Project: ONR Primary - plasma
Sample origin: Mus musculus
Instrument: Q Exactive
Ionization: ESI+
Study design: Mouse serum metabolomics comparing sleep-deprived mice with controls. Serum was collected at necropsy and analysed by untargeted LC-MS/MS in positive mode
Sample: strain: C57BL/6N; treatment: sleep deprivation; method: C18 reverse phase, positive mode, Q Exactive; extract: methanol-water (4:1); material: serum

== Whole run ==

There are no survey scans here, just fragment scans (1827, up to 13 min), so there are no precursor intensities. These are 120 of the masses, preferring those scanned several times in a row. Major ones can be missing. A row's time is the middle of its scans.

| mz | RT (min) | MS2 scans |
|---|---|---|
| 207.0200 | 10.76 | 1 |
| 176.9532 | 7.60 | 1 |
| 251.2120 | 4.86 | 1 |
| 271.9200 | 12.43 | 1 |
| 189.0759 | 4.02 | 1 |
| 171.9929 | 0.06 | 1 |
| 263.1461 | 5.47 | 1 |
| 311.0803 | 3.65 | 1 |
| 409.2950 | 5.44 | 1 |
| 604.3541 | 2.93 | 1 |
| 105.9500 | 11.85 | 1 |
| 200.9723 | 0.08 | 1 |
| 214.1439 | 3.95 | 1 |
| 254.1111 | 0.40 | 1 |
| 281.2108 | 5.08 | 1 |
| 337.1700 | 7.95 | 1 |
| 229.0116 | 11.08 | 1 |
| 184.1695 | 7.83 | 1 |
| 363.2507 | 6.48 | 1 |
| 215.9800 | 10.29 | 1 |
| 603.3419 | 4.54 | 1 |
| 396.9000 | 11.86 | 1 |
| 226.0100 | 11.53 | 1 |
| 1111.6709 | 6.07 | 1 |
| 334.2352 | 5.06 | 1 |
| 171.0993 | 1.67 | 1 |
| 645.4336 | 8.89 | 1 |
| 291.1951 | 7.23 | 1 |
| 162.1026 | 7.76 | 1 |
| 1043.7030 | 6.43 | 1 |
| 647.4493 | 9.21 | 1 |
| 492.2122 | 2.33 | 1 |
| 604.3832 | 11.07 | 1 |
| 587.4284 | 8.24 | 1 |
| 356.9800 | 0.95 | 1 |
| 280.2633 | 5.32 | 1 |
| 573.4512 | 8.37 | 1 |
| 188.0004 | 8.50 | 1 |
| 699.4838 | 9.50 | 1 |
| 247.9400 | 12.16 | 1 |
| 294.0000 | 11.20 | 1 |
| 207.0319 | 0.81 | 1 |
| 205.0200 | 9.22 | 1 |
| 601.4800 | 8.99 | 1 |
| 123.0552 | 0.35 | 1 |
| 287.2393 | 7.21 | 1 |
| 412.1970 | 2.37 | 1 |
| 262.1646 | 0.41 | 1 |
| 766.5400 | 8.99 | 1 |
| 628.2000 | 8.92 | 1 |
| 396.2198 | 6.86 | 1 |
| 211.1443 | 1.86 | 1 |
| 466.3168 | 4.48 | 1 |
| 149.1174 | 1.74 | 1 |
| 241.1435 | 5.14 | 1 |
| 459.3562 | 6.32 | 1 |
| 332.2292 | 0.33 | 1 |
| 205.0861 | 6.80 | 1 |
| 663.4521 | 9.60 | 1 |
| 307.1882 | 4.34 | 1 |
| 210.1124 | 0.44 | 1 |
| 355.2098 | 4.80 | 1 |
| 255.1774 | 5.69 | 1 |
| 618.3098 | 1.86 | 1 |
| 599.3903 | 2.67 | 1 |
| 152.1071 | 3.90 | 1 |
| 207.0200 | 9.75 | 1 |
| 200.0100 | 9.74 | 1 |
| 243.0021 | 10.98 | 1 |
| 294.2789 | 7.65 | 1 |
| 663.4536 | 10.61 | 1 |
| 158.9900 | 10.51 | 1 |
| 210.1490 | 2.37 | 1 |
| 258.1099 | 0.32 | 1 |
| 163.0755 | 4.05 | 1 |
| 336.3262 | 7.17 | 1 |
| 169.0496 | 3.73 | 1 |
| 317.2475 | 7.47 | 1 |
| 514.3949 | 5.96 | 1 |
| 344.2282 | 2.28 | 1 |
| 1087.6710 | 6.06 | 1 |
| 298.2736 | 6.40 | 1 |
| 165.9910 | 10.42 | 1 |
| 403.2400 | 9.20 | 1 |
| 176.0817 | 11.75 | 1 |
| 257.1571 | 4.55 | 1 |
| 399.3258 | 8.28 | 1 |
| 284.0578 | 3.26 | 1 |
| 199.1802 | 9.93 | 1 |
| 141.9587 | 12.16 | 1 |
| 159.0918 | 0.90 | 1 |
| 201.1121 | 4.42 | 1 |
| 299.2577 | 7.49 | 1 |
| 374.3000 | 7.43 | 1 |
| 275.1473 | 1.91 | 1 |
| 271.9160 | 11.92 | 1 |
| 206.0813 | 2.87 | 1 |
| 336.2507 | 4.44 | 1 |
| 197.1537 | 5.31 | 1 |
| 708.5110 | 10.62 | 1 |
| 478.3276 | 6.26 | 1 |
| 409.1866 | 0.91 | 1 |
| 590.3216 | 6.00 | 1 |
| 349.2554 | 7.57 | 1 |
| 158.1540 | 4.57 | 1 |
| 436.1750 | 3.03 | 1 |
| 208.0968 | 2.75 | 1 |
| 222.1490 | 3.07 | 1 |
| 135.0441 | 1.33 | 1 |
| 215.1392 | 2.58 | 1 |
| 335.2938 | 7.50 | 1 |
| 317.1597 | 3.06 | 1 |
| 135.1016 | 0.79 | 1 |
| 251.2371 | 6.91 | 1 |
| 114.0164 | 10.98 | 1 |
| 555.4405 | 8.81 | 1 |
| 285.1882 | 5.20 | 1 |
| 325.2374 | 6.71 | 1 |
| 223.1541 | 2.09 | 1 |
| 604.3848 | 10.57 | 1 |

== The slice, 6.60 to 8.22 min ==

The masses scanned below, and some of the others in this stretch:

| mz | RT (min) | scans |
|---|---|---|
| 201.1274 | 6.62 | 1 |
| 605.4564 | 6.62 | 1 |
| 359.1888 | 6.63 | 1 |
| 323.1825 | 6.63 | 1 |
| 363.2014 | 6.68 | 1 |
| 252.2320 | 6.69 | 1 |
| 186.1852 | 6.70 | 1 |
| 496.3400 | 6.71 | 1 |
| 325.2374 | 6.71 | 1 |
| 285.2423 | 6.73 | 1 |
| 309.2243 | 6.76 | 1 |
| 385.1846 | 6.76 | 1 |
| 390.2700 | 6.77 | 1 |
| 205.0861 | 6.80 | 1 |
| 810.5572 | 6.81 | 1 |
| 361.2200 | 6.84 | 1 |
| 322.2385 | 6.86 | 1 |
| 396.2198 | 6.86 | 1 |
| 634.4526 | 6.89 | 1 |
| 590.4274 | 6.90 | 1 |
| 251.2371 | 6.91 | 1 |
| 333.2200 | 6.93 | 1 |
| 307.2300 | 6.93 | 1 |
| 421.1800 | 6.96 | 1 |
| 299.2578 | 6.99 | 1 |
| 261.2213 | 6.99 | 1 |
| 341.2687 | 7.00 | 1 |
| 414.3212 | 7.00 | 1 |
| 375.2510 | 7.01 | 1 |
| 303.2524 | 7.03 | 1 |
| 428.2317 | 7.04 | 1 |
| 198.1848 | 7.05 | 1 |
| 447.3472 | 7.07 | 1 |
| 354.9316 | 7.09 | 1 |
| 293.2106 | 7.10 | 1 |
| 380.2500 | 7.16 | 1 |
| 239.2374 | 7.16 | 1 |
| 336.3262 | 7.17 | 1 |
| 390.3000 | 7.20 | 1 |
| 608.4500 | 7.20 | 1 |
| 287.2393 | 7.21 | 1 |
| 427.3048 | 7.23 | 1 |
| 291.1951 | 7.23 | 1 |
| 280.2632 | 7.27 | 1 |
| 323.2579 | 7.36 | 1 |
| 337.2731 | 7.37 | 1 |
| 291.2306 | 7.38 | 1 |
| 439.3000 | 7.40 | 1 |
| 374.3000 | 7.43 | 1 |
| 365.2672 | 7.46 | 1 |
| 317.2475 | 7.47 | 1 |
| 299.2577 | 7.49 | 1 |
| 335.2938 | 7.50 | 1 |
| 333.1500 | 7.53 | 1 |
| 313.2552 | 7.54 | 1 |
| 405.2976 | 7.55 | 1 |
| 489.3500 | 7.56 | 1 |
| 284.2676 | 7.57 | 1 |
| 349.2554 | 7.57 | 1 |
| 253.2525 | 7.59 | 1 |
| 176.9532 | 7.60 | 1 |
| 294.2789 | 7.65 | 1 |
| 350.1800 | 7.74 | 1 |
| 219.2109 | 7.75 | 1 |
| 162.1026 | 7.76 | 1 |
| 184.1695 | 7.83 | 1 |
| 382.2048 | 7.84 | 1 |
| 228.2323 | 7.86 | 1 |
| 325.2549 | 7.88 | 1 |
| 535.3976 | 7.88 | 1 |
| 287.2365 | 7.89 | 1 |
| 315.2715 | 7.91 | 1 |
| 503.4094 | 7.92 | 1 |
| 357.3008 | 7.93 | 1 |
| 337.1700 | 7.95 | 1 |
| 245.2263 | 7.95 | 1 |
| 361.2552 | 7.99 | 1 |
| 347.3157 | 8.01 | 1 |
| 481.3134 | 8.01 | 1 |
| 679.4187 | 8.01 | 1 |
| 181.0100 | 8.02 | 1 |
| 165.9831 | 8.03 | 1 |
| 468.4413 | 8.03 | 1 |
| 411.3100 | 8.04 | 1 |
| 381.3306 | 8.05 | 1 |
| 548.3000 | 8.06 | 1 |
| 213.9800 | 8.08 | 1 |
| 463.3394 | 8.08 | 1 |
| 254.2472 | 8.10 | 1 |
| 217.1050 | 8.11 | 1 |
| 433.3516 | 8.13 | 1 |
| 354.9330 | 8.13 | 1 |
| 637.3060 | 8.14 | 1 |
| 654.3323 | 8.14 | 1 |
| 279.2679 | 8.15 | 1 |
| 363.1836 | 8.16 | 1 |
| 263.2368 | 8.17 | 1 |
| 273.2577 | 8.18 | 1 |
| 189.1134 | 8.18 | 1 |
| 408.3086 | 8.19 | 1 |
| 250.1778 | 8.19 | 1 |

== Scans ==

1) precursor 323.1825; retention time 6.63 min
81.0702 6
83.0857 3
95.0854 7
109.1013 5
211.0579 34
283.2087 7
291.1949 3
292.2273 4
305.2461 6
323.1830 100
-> Fragments with one fitting formula: 109.1013 C8H13+, 95.0854 C7H11+, 83.0857 C6H11+, 81.0702 C6H9+.

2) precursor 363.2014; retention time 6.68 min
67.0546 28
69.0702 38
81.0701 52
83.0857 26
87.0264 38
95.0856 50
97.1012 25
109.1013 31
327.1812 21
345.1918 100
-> Formula only (level 4): C17H30O8, [M+H]+.
Assigned peaks:
  67.0546: C5H7+
  69.0702: C5H9+
  81.0701: C6H9+
  83.0857: C6H11+
  95.0856: C7H11+
  97.1012: C7H13+
  109.1013: C8H13+
  327.1812: C17H27O6+ (2 H2O lost)
  345.1918: C17H29O7+ (H2O lost)

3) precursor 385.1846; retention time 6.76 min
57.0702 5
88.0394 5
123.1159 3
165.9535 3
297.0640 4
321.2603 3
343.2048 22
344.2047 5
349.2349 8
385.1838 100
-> Elutes with scan 2, and the two masses fit one molecule, C17H30O8, as [M+H]+ there and [M+Na]+ here. Going by this scan only: Fragments with one fitting formula: 88.0394 C3H6NO2+, 57.0702 C4H9+.

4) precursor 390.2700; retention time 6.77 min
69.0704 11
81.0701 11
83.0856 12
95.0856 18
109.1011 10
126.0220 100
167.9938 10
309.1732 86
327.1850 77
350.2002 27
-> Fragments with one fitting formula: 109.1011 C8H13+, 95.0856 C7H11+, 83.0856 C6H11+, 81.0701 C6H9+, 69.0704 C5H9+.

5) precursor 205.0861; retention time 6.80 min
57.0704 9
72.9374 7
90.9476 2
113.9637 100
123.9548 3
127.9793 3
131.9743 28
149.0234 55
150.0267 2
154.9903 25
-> The ion is C12H13O3+. Some main peaks are unassigned, so the spectrum may be mixed.

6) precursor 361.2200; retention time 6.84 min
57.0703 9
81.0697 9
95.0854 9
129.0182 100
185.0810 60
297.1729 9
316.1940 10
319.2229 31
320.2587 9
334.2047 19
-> Fragments with one fitting formula: 95.0854 C7H11+, 81.0697 C6H9+, 57.0703 C4H9+.

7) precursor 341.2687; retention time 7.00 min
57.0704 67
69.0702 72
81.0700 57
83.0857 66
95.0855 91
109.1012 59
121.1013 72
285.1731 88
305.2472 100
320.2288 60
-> The ion is C20H37O4+.
Assigned peaks:
  57.0704: C4H9+
  69.0702: C5H9+
  81.0700: C6H9+
  83.0857: C6H11+
  95.0855: C7H11+
  109.1012: C8H13+
  121.1013: C9H13+
  305.2472: C20H33O2+ (2 H2O lost)

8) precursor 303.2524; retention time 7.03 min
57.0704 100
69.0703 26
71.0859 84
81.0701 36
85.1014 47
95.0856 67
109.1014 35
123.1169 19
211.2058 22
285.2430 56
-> MG 14:0, C17H34O4, [M+H]+ (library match). (monoacylglycerol).
Assigned peaks:
  57.0704: C4H9+
  69.0703: C5H9+
  71.0859: C5H11+
  81.0701: C6H9+
  85.1014: C6H13+
  95.0856: C7H11+
  109.1014: C8H13+
  123.1169: C9H15+
  211.2058: C14H27O+ (C3H8O3 lost)
  285.2430: C17H33O3+ (H2O lost)

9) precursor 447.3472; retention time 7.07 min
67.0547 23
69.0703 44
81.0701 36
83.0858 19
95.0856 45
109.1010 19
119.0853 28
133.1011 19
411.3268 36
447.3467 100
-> Level 3: related to the [M+H]+ ion of Ergosterol peroxide, CC(C)C(C)C=CC(C)C1CCC2C1(C)CCC1C23C=CC2(CC(O)CCC12C)OO3, with +H2O (+18.0106 Da). That gives C28H47O4+. The formula is firmer than the structure.
Assigned peaks:
  67.0547: C5H7+
  69.0703: C5H9+
  81.0701: C6H9+
  83.0858: C6H11+
  95.0856: C7H11+
  109.1010: C8H13+
  119.0853: C9H11+
  133.1011: C10H13+
  411.3268: C28H43O2+ (2 H2O lost)
  447.3467: C28H47O4+ (precursor)

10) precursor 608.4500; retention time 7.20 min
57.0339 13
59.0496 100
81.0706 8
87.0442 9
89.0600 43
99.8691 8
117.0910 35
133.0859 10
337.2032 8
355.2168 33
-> Formula candidates: C35H62NO7+, score 0.14. Fragments with one fitting formula: 133.0859 C6H13O3+, 117.0910 C6H13O2+, 89.0600 C4H9O2+, 87.0442 C4H7O2+, 81.0706 C6H9+, 59.0496 C3H7O+, 57.0339 C3H5O+.

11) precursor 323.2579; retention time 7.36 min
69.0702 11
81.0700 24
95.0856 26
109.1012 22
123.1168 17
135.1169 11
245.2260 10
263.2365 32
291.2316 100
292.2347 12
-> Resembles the [M+H-H2O]+ spectrum of FA 18:1;O methyl ester (m/z 295.2632); the precursor differs by +CO. Ion formula C20H35O3+. The scaffold is a hypothesis.
Assigned peaks:
  69.0702: C5H9+
  81.0700: C6H9+
  95.0856: C7H11+
  109.1012: C8H13+
  123.1168: C9H15+
  135.1169: C10H15+
  245.2260: C18H29+ (C2H6O3 lost)
  263.2365: C18H31O+ (C2H4O2 lost)
  291.2316: C19H31O2+ (CH4O lost)

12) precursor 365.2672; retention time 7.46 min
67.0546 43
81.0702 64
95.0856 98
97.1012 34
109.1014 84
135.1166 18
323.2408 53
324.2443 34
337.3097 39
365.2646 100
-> Best ion formula, uncertain: C22H37O4+. A better scan would help confirm this.
Assigned peaks:
  67.0546: C5H7+
  81.0702: C6H9+
  95.0856: C7H11+
  97.1012: C7H13+
  109.1014: C8H13+
  135.1166: C10H15+
  365.2646: C22H37O4+ (precursor)

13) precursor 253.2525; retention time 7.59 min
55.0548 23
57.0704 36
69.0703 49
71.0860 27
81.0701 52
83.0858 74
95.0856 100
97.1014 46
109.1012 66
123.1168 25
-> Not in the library, but it fragments like FOH 18:2 offset by -14.0157 = -CH2. Ion C17H33O+, neutral C17H32O. Probably one CH2 fewer (demethylated form or lower homolog); the site is not known.
Assigned peaks:
  55.0548: C4H7+
  57.0704: C4H9+
  69.0703: C5H9+
  71.0860: C5H11+
  81.0701: C6H9+
  83.0858: C6H11+
  95.0856: C7H11+
  97.1014: C7H13+
  109.1012: C8H13+
  123.1168: C9H15+

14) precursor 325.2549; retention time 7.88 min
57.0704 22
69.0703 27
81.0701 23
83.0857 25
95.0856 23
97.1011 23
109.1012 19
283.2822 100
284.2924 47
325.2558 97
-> Fragments with one fitting formula: 109.1012 C8H13+, 97.1011 C7H13+, 95.0856 C7H11+, 83.0857 C6H11+, 81.0701 C6H9+, 69.0703 C5H9+, 57.0704 C4H9+.

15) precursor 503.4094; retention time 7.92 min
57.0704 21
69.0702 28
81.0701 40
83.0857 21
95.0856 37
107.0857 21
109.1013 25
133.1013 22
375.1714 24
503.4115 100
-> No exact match. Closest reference: Panaxatriol, CC1(C)CCCC(C)(C2CCC3(C)C2C(O)CC2C4(C)CCC(O)C(C)(C)C4C(O)CC23C)O1 ([M+H-H2O]+ 459.3833), shifted by +44.0262 (+C2H4O). That gives C32H55O4+. Treat the relationship as a lead only.
Assigned peaks:
  57.0704: C4H9+
  69.0702: C5H9+
  81.0701: C6H9+
  83.0857: C6H11+
  95.0856: C7H11+
  107.0857: C8H11+
  109.1013: C8H13+
  133.1013: C10H13+
  503.4115: C32H55O4+ (precursor)

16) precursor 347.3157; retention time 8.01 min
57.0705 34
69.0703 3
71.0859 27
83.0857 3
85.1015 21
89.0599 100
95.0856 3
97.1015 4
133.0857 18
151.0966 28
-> Tentatively 2-[2-(2-tetradecoxyethoxy)ethoxy]ethanol, CCCCCCCCCCCCCCOCCOCCOCCO or a related isomer (C20H42O4, [M+H]+). Class: Organooxygen compounds.
Assigned peaks:
  57.0705: C4H9+
  71.0859: C5H11+
  85.1015: C6H13+
  151.0966: C6H15O4+

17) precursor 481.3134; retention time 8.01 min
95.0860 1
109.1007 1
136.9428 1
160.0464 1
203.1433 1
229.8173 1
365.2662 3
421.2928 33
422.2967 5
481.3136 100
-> Tentatively CCCCCCCCCCCCCCCC(CC(=O)OC(CO)COC(C)=O)OC(C)=O or a related isomer (C25H46O7, [M+Na]+).
Assigned peaks:
  95.0860: C7H11+
  109.1007: C8H13+
  365.2662: C20H38NaO4+
  421.2928: C23H42NaO5+ (C2H4O2 lost)
  481.3136: C25H46NaO7+ (precursor)
Candidates for C25H46O7 [M+Na]+, with the chance of each:
  CCCCCCCCCCCCCCCC(CC(=O)OC(CO)COC(C)=O)OC(C)=O: 16%
  other: 84%

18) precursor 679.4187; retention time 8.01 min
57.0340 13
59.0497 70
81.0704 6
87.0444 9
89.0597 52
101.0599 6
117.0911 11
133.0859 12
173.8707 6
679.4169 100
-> Tentatively CC(C)(C)c1cc(CCC(=O)OCC(CO)(CO)COC(=O)CCc2cc(C(C)(C)C)c(O)c(C(C)(C)C)c2)cc(C(C)(C)C)c1O (C39H60O8, [M+Na]+). Class: Benzene and substituted derivatives. Another ion of the same compound would help confirm this.
Assigned peaks:
  57.0340: C3H5O+
  59.0497: C3H7O+
  81.0704: C6H9+
  87.0444: C4H7O2+
  101.0599: C5H9O2+
  117.0911: C6H13O2+
  679.4169: C39H60NaO8+ (precursor)

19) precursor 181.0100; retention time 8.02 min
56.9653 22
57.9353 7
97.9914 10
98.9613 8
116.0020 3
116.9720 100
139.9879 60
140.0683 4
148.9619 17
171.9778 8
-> Reads as inorganic or metal-containing ion.

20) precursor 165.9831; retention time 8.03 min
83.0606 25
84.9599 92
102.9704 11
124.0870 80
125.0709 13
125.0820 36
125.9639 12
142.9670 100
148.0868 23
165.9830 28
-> Unknown.

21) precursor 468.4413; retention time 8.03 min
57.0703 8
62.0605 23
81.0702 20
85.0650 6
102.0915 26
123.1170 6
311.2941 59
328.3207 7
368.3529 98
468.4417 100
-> Likely CCCCCCCCCCCCCCCCCC(=O)OCCN1C(C)(C)CC(O)CC1(C)C or a close isomer (C29H57NO3, [M+H]+). Class: Fatty Acyls.
Assigned peaks:
  57.0703: C4H9+
  62.0605: C2H8NO+
  81.0702: C6H9+
  85.0650: C5H9O+
  102.0915: C5H12NO+
  123.1170: C9H15+
  311.2941: C20H39O2+
  328.3207: C20H42NO2+
  368.3529: C23H46NO2+
  468.4417: C29H58NO3+ (precursor)

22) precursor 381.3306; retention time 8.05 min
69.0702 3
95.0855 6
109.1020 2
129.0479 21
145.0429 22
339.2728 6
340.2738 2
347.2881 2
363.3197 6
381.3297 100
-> Mass differences fit H2O to 363.3197. Fragments with one fitting formula: 95.0855 C7H11+, 69.0702 C5H9+.

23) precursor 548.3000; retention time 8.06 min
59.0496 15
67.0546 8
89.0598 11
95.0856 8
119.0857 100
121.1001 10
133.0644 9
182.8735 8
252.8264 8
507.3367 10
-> Formula candidates: C33H42NO6+, score 0.52. If C33H42NO6+: fragments: 133.0644 C9H9O+, 119.0857 C9H11+, 95.0856 C7H11+, 67.0546 C5H7+, 59.0496 C3H7O+.

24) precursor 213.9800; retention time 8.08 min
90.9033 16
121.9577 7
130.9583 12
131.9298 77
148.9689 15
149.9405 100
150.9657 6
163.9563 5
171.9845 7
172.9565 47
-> Reads as inorganic or metal-containing ion.

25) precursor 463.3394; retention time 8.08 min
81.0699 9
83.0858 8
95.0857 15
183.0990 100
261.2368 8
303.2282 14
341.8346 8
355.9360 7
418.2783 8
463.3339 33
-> Fragments with one fitting formula: 95.0857 C7H11+, 83.0858 C6H11+, 81.0699 C6H9+.

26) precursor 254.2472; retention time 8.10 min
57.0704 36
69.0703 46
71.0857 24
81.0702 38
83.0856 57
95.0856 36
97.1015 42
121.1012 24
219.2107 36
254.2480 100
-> Ion C16H32NO+, likely [M+H]+ of C16H31NO; structure open. Class: Fatty Acyls.
Assigned peaks:
  57.0704: C4H9+
  69.0703: C5H9+
  71.0857: C5H11+
  81.0702: C6H9+
  83.0856: C6H11+
  95.0856: C7H11+
  97.1015: C7H13+
  121.1012: C9H13+
  219.2107: C16H27+ (H2O + NH3 lost)
  254.2480: C16H32NO+ (precursor)

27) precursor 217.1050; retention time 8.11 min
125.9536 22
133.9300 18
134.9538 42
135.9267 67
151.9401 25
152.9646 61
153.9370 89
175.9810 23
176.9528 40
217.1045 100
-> Reads as inorganic or metal-containing ion.

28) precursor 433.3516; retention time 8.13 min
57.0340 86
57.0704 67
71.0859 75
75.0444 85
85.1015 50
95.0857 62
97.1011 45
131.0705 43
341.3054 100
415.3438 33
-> Tentatively 3-(2,3-Dihydroxypropoxy)-2-hydroxypropyl stearate, CCCCCCCCCCCCCCCCCC(=O)OCC(O)COCC(O)CO or a related isomer (C24H48O6, [M+H]+). Class: Glycerolipids.
Assigned peaks:
  57.0340: C3H5O+
  57.0704: C4H9+
  71.0859: C5H11+
  75.0444: C3H7O2+
  85.1015: C6H13+
  95.0857: C7H11+
  97.1011: C7H13+
  131.0705: C6H11O3+
  341.3054: C21H41O3+ (C3H8O3 lost)
  415.3438: C24H47O5+ (H2O lost)

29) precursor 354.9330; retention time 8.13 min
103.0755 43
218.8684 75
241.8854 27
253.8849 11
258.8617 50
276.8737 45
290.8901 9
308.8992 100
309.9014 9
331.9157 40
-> Reads as inorganic or metal-containing ion.

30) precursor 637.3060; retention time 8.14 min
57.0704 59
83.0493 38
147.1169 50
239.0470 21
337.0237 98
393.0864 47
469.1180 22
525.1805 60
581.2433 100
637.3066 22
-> Best ion formula, uncertain: C33H51O8P2+.
Assigned peaks:
  57.0704: C4H9+
  83.0493: C5H7O+
  147.1169: C11H15+
  239.0470: C11H12O4P+
  337.0237: C11H15O8P2+
  393.0864: C15H23O8P2+
  469.1180: C21H27O8P2+
  525.1805: C25H35O8P2+
  581.2433: C29H43O8P2+ (C4H8 lost)
  637.3066: C33H51O8P2+ (precursor)
Candidates for C33H50O8P2 [M+H]+, with the chance of each:
  CC(C)(C)c1ccc(OP2(=O)OCC3(CO2)COP(=O)(Oc2ccc(C(C)(C)C)cc2C(C)(C)C)OC3)c(C(C)(C)C)c1: 49%
  other: 51%

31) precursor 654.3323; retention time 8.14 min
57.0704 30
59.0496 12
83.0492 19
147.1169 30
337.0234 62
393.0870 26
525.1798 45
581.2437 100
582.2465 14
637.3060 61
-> Tentatively CC(C)(C)c1ccc(OP2(=O)OCC3(CO2)COP(=O)(Oc2ccc(C(C)(C)C)cc2C(C)(C)C)OC3)c(C(C)(C)C)c1 (C33H50O8P2, [M+NH4]+).
Assigned peaks:
  57.0704: C4H9+
  59.0496: C3H7O+
  83.0492: C5H7O+
  147.1169: C11H15+
  337.0234: C11H15O8P2+
  393.0870: C15H23O8P2+
  525.1798: C25H35O8P2+
  581.2437: C29H43O8P2+ (C4H11N lost)
  637.3060: C33H51O8P2+ (NH3 lost)
Candidates for C33H50O8P2 [M+NH4]+, with the chance of each:
  CC(C)(C)c1ccc(OP2(=O)OCC3(CO2)COP(=O)(Oc2ccc(C(C)(C)C)cc2C(C)(C)C)OC3)c(C(C)(C)C)c1: 64%
  other: 36%

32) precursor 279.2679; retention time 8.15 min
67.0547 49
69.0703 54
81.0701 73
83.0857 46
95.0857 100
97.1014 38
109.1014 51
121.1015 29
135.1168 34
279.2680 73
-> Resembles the [M+H-H2O]+ spectrum of FA 16:1 (m/z 237.2213); the precursor differs by +C3H6. Ion formula C19H35O+. Most simply C3H6 more (longer chain), position undetermined.
Assigned peaks:
  67.0547: C5H7+
  69.0703: C5H9+
  81.0701: C6H9+
  83.0857: C6H11+
  95.0857: C7H11+
  97.1014: C7H13+
  109.1014: C8H13+
  121.1015: C9H13+
  135.1168: C10H15+
  279.2680: C19H35O+ (precursor)

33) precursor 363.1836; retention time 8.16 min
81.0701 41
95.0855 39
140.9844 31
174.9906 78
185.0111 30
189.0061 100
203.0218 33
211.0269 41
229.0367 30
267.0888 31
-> Reads as metal adduct ion.

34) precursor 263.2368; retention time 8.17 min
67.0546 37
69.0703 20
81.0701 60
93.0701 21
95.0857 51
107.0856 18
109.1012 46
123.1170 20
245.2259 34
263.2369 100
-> The ion is C18H31O+. Class: Fatty Acyls.
Assigned peaks:
  67.0546: C5H7+
  69.0703: C5H9+
  81.0701: C6H9+
  93.0701: C7H9+
  95.0857: C7H11+
  107.0856: C8H11+
  109.1012: C8H13+
  123.1170: C9H15+
  245.2259: C18H29+ (H2O lost)
  263.2369: C18H31O+ (precursor)

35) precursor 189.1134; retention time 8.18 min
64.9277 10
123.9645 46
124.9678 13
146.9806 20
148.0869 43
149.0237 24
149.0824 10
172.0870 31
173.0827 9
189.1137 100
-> The ion is C10H13N4+. Possibly formed in the source.

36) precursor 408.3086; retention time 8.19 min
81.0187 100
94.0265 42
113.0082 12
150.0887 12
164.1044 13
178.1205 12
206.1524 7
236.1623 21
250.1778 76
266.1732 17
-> Unknown.

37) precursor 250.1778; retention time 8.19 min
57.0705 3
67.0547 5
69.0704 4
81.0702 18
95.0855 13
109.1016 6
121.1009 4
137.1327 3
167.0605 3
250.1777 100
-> Ion C13H25NNaO2+, likely [M+Na]+ of C13H25NO2; structure open. Another ion of the same compound would help confirm this.
Assigned peaks:
  57.0705: C4H9+
  67.0547: C5H7+
  69.0704: C5H9+
  81.0702: C6H9+
  95.0855: C7H11+
  109.1016: C8H13+
  121.1009: C9H13+
  137.1327: C10H17+
  250.1777: C13H25NNaO2+ (precursor)

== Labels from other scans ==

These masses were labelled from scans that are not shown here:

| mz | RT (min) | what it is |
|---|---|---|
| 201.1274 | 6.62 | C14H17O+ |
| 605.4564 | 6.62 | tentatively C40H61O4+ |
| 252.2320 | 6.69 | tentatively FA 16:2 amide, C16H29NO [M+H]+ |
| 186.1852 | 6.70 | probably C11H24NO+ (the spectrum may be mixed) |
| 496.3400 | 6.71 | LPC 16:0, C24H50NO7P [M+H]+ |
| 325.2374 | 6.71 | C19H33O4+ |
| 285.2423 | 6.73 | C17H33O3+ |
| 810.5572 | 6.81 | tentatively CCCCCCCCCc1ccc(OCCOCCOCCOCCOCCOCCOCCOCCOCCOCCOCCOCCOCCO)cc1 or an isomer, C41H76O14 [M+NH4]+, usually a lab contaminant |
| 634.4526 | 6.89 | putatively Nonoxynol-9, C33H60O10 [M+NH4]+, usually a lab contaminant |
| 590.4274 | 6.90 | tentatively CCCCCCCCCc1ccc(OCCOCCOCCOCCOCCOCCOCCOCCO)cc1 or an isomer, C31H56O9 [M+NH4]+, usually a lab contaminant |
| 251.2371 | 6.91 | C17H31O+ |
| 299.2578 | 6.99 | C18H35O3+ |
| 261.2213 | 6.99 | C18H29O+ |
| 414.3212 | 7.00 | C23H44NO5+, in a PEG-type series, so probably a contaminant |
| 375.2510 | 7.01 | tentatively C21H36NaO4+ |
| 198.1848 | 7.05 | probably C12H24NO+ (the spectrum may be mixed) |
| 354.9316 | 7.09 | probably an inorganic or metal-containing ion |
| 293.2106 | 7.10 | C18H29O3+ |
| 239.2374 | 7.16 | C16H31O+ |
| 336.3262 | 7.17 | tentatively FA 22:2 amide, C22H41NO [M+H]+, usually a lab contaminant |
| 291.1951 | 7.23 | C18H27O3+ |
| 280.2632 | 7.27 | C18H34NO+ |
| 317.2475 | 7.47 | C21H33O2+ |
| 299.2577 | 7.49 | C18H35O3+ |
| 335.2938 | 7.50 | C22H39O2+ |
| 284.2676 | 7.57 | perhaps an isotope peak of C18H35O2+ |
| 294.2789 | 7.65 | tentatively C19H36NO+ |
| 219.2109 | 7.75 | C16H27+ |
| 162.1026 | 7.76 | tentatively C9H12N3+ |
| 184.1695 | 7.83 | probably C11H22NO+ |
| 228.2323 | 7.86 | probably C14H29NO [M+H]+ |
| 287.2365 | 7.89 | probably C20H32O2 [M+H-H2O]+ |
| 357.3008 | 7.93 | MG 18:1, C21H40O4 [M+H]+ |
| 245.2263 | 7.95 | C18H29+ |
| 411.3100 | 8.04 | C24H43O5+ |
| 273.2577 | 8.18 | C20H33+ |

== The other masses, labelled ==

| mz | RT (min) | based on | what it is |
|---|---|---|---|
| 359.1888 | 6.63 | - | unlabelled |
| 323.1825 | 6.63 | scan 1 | unlabelled |
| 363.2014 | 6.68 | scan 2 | probably C17H30O8 [M+H]+ |
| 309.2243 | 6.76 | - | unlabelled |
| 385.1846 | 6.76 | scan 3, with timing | probably [M+Na]+ of the molecule that gives 363.2014 (C17H30O8) |
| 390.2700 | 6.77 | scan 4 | unlabelled |
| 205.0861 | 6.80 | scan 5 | probably C12H13O3+ (the spectrum may be mixed) |
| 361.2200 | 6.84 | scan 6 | unlabelled |
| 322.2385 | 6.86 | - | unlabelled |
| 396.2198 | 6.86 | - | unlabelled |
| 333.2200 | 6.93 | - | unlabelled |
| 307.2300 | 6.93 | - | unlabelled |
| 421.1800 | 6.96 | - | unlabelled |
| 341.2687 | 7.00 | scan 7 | C20H37O4+ |
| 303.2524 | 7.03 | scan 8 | putatively MG 14:0, C17H34O4 [M+H]+ |
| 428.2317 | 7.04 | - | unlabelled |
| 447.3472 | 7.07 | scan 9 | C28H47O4+ |
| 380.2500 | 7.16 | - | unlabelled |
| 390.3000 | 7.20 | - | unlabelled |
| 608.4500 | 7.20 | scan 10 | unlabelled |
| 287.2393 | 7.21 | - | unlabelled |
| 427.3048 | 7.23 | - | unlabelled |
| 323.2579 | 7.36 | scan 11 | C20H35O3+ |
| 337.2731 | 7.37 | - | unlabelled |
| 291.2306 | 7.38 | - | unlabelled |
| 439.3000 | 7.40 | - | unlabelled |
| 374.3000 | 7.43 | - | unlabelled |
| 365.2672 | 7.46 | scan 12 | tentatively C22H37O4+ |
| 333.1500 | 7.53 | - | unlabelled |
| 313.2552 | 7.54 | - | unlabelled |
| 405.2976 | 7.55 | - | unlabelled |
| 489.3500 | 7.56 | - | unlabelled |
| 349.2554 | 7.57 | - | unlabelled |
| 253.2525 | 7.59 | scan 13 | C17H33O+ |
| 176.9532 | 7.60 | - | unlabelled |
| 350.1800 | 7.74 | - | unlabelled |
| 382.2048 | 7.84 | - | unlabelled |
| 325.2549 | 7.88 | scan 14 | unlabelled |
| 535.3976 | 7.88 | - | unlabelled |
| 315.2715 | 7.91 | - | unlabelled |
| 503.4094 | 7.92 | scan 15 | C32H55O4+ |
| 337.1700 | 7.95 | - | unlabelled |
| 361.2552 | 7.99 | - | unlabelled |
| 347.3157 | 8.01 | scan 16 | tentatively 2-[2-(2-tetradecoxyethoxy)ethoxy]ethanol or an isomer, C20H42O4 [M+H]+, usually a lab contaminant |
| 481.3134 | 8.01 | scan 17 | tentatively CCCCCCCCCCCCCCCC(CC(=O)OC(CO)COC(C)=O)OC(C)=O or an isomer, C25H46O7 [M+Na]+ |
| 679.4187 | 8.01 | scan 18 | tentatively CC(C)(C)c1cc(CCC(=O)OCC(CO)(CO)COC(=O)CCc2cc(C(C)(C)C)c(O)c(C(C)(C)C)c2)cc(C(C)(C)C)c1O, C39H60O8 [M+Na]+, usually a lab contaminant |
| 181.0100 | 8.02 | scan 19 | probably an inorganic or metal-containing ion |
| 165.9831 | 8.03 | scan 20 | unlabelled |
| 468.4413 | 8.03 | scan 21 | likely CCCCCCCCCCCCCCCCCC(=O)OCCN1C(C)(C)CC(O)CC1(C)C or an isomer, C29H57NO3 [M+H]+, usually a lab contaminant |
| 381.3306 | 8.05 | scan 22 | unlabelled |
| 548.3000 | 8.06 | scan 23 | unlabelled |
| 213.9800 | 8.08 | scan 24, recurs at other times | probably an inorganic or metal-containing ion (perhaps background, or a peak's tail) |
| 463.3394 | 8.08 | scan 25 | unlabelled |
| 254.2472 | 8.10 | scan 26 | probably C16H31NO [M+H]+ |
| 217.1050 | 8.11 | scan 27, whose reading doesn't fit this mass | unlabelled |
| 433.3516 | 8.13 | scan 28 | tentatively 3-(2,3-Dihydroxypropoxy)-2-hydroxypropyl stearate or an isomer, C24H48O6 [M+H]+, usually a lab contaminant |
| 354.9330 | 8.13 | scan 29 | probably an inorganic or metal-containing ion |
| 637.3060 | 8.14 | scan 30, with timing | probably [M+H]+ of the molecule that gives 654.3323 (C33H50O8P2), usually a lab contaminant |
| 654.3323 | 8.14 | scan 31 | tentatively CC(C)(C)c1ccc(OP2(=O)OCC3(CO2)COP(=O)(Oc2ccc(C(C)(C)C)cc2C(C)(C)C)OC3)c(C(C)(C)C)c1, C33H50O8P2 [M+NH4]+, usually a lab contaminant |
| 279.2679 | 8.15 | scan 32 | C19H35O+ |
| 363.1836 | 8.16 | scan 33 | probably a metal adduct ion |
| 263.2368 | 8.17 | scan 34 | C18H31O+ |
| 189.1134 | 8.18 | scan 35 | probably C10H13N4+ |
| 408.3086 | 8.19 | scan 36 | unlabelled |
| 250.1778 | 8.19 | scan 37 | probably C13H25NO2 [M+Na]+ |

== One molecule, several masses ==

- At 6.68 min, 2 masses probably come from one molecule, C17H30O8: 363.2014 [M+H]+ and 385.1846 [M+Na]+.
- At 8.14 min, 2 masses probably come from one molecule, tentatively CC(C)(C)c1ccc(OP2(=O)OCC3(CO2)COP(=O)(Oc2ccc(C(C)(C)C)cc2C(C)(C)C)OC3)c(C(C)(C)C)c1 (C33H50O8P2), usually a lab contaminant: 654.3323 [M+NH4]+ and 637.3060 [M+H]+.